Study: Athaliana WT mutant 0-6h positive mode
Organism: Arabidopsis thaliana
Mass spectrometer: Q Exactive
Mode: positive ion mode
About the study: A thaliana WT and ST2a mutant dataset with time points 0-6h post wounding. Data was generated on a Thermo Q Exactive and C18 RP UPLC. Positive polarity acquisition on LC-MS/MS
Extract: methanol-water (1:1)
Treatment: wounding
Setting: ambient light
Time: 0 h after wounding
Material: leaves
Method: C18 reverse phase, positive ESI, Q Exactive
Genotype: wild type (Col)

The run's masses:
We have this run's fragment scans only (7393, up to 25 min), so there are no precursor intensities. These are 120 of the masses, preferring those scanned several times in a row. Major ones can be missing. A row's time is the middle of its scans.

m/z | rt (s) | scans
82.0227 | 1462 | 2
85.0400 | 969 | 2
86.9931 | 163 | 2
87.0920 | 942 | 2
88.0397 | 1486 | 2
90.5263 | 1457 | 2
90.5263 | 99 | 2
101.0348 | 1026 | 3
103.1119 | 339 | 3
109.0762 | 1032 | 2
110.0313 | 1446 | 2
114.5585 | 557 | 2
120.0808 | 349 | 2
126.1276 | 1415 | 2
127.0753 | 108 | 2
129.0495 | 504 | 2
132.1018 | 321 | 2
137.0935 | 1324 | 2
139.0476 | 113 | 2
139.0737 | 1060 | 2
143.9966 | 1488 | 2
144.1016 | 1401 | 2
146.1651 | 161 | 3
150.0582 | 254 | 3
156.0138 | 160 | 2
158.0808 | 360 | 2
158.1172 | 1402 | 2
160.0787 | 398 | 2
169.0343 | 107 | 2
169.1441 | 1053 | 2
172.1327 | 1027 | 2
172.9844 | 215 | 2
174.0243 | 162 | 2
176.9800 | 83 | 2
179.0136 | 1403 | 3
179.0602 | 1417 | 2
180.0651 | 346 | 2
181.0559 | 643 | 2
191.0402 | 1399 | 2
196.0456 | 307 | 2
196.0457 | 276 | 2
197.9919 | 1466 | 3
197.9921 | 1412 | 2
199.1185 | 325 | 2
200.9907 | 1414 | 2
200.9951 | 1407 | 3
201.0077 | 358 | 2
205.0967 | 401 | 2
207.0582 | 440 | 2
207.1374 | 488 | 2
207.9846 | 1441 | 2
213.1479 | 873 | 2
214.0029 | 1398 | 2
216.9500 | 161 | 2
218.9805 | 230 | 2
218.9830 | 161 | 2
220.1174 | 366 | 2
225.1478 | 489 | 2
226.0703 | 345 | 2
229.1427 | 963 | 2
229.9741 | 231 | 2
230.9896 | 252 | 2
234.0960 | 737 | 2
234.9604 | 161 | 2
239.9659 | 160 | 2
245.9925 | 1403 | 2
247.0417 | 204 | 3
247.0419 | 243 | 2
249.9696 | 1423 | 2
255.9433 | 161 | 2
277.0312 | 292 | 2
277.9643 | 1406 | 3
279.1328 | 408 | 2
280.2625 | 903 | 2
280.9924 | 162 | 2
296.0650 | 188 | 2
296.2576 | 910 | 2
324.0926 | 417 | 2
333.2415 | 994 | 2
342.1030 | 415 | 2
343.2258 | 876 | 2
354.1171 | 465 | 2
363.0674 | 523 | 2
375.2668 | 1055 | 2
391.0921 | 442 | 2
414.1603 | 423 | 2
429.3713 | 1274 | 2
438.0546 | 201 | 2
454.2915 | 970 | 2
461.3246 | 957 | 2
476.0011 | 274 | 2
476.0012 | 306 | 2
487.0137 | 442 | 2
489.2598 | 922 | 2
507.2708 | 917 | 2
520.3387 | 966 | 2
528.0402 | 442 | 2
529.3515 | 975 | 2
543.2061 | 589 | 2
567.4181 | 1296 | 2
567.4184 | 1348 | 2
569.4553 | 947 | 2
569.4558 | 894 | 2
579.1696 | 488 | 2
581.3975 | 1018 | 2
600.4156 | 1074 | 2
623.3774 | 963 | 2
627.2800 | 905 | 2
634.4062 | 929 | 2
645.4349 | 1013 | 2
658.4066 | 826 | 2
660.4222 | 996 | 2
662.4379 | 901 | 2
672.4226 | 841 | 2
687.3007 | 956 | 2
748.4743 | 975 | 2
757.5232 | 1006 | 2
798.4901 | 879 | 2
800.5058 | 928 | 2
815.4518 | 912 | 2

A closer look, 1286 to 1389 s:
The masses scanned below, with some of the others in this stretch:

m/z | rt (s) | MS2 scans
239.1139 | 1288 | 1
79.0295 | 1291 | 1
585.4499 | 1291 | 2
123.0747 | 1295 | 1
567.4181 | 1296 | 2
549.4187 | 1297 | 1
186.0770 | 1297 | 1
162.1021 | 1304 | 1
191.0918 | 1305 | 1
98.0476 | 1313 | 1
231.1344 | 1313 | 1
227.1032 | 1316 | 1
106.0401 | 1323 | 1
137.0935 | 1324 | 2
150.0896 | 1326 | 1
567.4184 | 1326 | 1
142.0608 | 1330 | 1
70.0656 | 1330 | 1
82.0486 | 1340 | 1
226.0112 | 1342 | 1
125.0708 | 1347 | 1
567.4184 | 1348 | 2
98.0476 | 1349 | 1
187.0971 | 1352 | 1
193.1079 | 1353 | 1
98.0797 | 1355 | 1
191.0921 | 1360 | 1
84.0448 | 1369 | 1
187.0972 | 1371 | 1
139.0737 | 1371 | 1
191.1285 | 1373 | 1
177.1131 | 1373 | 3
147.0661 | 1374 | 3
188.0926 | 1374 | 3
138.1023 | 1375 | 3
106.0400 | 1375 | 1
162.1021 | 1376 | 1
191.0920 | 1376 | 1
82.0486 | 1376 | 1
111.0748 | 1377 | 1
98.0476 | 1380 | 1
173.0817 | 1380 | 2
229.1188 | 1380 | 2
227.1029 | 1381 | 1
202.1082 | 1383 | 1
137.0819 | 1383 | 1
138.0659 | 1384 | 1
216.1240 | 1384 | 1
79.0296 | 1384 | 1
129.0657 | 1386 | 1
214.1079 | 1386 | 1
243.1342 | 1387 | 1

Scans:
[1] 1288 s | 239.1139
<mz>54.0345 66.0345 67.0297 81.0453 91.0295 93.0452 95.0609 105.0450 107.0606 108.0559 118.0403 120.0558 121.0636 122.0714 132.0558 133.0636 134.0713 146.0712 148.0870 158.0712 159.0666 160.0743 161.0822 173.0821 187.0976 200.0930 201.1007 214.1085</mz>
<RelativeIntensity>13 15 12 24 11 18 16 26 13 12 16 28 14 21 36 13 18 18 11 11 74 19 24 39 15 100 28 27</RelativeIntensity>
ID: Low-mass fragments fit 132.0558 C7H6N3+, 122.0714 C6H8N3+, 120.0558 C6H6N3+, 105.0450 C6H5N2+, 81.0453 C4H5N2+.

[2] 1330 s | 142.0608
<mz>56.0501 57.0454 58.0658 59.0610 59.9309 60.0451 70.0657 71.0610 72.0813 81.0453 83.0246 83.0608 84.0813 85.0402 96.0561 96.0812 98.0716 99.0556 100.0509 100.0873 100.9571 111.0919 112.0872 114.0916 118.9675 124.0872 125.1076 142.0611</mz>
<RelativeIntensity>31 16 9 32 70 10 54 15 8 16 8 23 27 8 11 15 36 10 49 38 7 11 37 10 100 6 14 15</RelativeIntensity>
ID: Ion C5H8N3O2+, likely [M+H]+ of C5H7N3O2; structure open.

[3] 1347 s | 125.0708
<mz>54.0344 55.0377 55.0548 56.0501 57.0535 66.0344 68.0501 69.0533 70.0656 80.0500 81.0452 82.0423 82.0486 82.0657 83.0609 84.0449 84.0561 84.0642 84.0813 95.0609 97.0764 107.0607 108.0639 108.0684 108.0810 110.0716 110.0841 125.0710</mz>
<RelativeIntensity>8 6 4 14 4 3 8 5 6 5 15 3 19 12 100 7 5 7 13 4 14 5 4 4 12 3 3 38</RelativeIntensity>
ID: Ion C6H9N2O+, likely [M+H]+ of C6H8N2O; structure open.

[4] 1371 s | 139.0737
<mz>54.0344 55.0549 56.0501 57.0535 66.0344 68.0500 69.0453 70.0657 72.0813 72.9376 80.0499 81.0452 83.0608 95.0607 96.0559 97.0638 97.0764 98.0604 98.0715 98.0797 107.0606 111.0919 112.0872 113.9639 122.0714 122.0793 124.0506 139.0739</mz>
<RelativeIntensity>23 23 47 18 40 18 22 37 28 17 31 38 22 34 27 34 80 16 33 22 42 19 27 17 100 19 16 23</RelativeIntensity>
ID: Precursor loses C2H2O to 97.0638. Low-mass fragments fit 122.0714 C6H8N3+, 107.0606 C6H7N2+, 97.0764 C5H9N2+, 81.0452 C4H5N2+, 66.0344 C4H4N+.

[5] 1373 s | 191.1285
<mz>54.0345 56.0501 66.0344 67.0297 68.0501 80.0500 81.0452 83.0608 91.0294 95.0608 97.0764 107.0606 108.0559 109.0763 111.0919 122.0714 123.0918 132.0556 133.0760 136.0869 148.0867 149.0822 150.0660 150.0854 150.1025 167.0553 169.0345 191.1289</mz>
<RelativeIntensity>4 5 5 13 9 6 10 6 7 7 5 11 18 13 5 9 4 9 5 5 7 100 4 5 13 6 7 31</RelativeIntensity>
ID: Ion C10H15N4+, likely [M+H]+ of C10H14N4; structure open.

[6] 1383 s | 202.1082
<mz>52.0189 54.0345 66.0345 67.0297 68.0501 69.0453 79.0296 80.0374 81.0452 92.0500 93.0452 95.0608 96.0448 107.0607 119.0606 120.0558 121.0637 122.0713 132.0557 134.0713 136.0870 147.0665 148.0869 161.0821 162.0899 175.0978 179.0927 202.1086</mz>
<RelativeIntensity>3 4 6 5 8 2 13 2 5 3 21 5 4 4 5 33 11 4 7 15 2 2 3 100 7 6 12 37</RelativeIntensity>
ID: Composition C10H12N5+; not identified further.

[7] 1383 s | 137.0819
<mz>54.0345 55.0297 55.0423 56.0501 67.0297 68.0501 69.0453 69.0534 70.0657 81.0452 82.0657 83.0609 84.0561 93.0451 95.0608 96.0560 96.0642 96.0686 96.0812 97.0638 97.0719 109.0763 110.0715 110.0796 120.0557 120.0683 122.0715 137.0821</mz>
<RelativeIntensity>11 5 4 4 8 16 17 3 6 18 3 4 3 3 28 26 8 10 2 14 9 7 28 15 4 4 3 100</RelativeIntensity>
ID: Composition C6H9N4+; not identified further.

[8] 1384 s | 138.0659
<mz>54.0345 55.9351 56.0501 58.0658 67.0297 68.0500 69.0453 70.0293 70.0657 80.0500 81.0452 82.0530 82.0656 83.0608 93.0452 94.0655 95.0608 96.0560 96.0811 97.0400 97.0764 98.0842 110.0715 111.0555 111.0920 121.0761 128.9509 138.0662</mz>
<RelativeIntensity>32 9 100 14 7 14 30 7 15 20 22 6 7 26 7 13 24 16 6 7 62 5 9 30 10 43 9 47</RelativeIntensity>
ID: Composition C6H8N3O+; not identified further.

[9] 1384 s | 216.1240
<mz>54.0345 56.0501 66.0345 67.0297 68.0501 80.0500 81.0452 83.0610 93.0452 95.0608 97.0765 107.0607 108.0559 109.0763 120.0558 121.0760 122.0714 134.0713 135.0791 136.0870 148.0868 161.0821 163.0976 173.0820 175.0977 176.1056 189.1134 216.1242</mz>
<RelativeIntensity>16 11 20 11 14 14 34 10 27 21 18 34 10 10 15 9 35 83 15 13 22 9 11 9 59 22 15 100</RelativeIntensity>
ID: Composition C11H14N5+; not identified further.

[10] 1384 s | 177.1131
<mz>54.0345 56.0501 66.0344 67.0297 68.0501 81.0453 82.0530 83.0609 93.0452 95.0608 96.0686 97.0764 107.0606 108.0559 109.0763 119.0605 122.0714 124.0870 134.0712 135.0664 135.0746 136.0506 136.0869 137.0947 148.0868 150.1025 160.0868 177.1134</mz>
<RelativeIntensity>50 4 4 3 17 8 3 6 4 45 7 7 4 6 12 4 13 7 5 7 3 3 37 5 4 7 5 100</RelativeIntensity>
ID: Composition C9H13N4+; not identified further.

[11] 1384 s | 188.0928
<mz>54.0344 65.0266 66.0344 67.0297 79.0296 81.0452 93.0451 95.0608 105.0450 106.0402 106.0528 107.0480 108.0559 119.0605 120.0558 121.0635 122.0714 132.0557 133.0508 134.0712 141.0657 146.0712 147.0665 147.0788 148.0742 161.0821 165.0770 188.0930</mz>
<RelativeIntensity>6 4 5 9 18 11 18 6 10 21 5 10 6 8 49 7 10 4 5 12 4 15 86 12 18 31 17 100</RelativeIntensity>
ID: Composition C9H10N5+; not identified further.

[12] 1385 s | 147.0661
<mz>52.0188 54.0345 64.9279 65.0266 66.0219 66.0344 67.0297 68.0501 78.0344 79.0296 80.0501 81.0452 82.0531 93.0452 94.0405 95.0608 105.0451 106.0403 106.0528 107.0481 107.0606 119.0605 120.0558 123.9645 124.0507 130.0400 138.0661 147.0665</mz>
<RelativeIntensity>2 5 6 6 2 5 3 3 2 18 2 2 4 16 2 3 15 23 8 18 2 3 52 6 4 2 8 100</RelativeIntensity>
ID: Composition C7H7N4+; not identified further.

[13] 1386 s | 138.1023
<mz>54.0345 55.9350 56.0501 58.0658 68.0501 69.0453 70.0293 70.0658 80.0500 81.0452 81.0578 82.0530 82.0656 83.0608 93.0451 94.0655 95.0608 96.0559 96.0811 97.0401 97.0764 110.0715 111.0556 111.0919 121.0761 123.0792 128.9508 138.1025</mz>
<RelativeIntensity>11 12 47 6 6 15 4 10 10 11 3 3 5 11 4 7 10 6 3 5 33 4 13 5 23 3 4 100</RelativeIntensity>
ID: Composition C7H12N3+; not identified further.

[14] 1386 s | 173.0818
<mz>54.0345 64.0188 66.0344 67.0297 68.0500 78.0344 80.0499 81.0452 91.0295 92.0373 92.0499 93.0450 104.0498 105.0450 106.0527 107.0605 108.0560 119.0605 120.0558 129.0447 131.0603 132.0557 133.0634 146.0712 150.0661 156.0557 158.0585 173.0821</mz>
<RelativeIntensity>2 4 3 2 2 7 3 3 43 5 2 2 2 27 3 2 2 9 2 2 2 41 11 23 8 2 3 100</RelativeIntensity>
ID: Composition C9H9N4+; not identified further.

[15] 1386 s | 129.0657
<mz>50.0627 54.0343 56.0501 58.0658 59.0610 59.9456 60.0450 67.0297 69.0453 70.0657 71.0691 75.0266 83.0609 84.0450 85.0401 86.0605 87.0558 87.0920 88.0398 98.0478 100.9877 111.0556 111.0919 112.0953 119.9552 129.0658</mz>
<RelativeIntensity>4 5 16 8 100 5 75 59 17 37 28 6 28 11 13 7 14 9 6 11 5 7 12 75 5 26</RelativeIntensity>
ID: Composition C5H9N2O2+; not identified further.

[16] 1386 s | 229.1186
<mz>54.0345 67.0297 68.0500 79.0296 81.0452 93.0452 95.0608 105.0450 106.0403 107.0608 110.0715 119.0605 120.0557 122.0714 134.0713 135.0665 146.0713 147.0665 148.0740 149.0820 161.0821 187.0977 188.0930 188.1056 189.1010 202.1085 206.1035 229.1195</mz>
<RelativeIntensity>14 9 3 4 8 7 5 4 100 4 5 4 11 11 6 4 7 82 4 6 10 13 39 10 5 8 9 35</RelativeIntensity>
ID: Composition C11H13N6+; not identified further. Another ion of the same compound would help confirm this.

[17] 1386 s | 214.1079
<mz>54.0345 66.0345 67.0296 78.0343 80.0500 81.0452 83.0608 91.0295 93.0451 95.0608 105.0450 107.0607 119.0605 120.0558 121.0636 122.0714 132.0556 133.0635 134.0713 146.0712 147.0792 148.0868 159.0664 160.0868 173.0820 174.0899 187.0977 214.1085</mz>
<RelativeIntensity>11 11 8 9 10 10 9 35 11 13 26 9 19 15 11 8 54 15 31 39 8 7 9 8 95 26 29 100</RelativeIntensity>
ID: Composition C11H12N5+; not identified further.

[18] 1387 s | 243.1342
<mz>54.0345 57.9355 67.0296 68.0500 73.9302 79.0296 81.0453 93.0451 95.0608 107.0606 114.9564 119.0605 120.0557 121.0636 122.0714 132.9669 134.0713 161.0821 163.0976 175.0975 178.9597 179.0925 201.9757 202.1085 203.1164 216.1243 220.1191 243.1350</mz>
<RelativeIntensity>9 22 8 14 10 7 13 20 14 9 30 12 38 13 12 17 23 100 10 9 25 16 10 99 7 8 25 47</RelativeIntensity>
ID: Composition C12H15N6+; not identified further. Another ion of the same compound would help confirm this.

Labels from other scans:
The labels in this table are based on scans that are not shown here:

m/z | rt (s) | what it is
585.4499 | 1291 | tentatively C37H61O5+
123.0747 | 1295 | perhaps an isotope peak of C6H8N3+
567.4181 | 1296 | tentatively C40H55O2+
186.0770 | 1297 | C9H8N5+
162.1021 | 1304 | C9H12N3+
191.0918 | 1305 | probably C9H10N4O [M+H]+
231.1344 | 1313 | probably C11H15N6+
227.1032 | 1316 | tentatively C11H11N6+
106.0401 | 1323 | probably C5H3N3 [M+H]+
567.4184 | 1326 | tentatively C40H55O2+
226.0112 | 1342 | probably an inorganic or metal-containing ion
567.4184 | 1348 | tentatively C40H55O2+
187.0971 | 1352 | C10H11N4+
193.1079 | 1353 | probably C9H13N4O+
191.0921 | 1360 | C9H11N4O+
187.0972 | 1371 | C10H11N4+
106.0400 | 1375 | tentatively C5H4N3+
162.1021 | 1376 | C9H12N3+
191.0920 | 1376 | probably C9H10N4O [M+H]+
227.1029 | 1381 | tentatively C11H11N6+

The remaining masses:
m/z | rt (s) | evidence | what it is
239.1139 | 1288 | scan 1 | unassigned
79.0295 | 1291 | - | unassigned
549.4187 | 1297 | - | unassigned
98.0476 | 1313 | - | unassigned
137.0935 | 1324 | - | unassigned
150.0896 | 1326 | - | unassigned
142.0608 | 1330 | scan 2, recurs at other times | probably C5H7N3O2 [M+H]+ (perhaps background, or a peak's tail)
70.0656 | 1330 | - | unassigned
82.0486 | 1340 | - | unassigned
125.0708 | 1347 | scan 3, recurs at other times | probably C6H8N2O [M+H]+ (perhaps background, or a peak's tail)
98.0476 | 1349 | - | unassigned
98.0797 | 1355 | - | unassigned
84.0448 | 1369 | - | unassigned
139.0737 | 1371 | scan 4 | unassigned
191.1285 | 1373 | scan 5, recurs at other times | probably C10H14N4 [M+H]+ (perhaps background, or a peak's tail)
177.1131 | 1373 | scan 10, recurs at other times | C9H13N4+ (perhaps background, or a peak's tail)
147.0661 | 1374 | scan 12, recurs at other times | C7H7N4+ (perhaps background, or a peak's tail)
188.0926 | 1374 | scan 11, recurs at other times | C9H10N5+ (perhaps background, or a peak's tail)
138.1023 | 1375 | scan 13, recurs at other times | C7H12N3+ (perhaps background, or a peak's tail)
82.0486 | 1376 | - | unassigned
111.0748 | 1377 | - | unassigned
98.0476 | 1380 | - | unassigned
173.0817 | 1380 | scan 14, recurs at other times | C9H9N4+ (perhaps background, or a peak's tail)
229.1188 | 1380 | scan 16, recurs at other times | probably C11H13N6+ (perhaps background, or a peak's tail)
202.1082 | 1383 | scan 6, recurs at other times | C10H12N5+ (perhaps background, or a peak's tail)
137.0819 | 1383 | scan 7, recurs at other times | C6H9N4+ (perhaps background, or a peak's tail)
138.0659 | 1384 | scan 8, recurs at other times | C6H8N3O+ (perhaps background, or a peak's tail)
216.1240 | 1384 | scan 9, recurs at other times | C11H14N5+ (perhaps background, or a peak's tail)
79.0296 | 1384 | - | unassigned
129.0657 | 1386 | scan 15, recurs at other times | C5H9N2O2+ (perhaps background, or a peak's tail)
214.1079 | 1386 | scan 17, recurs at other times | C11H12N5+ (perhaps background, or a peak's tail)
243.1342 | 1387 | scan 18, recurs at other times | probably C12H15N6+ (perhaps background, or a peak's tail)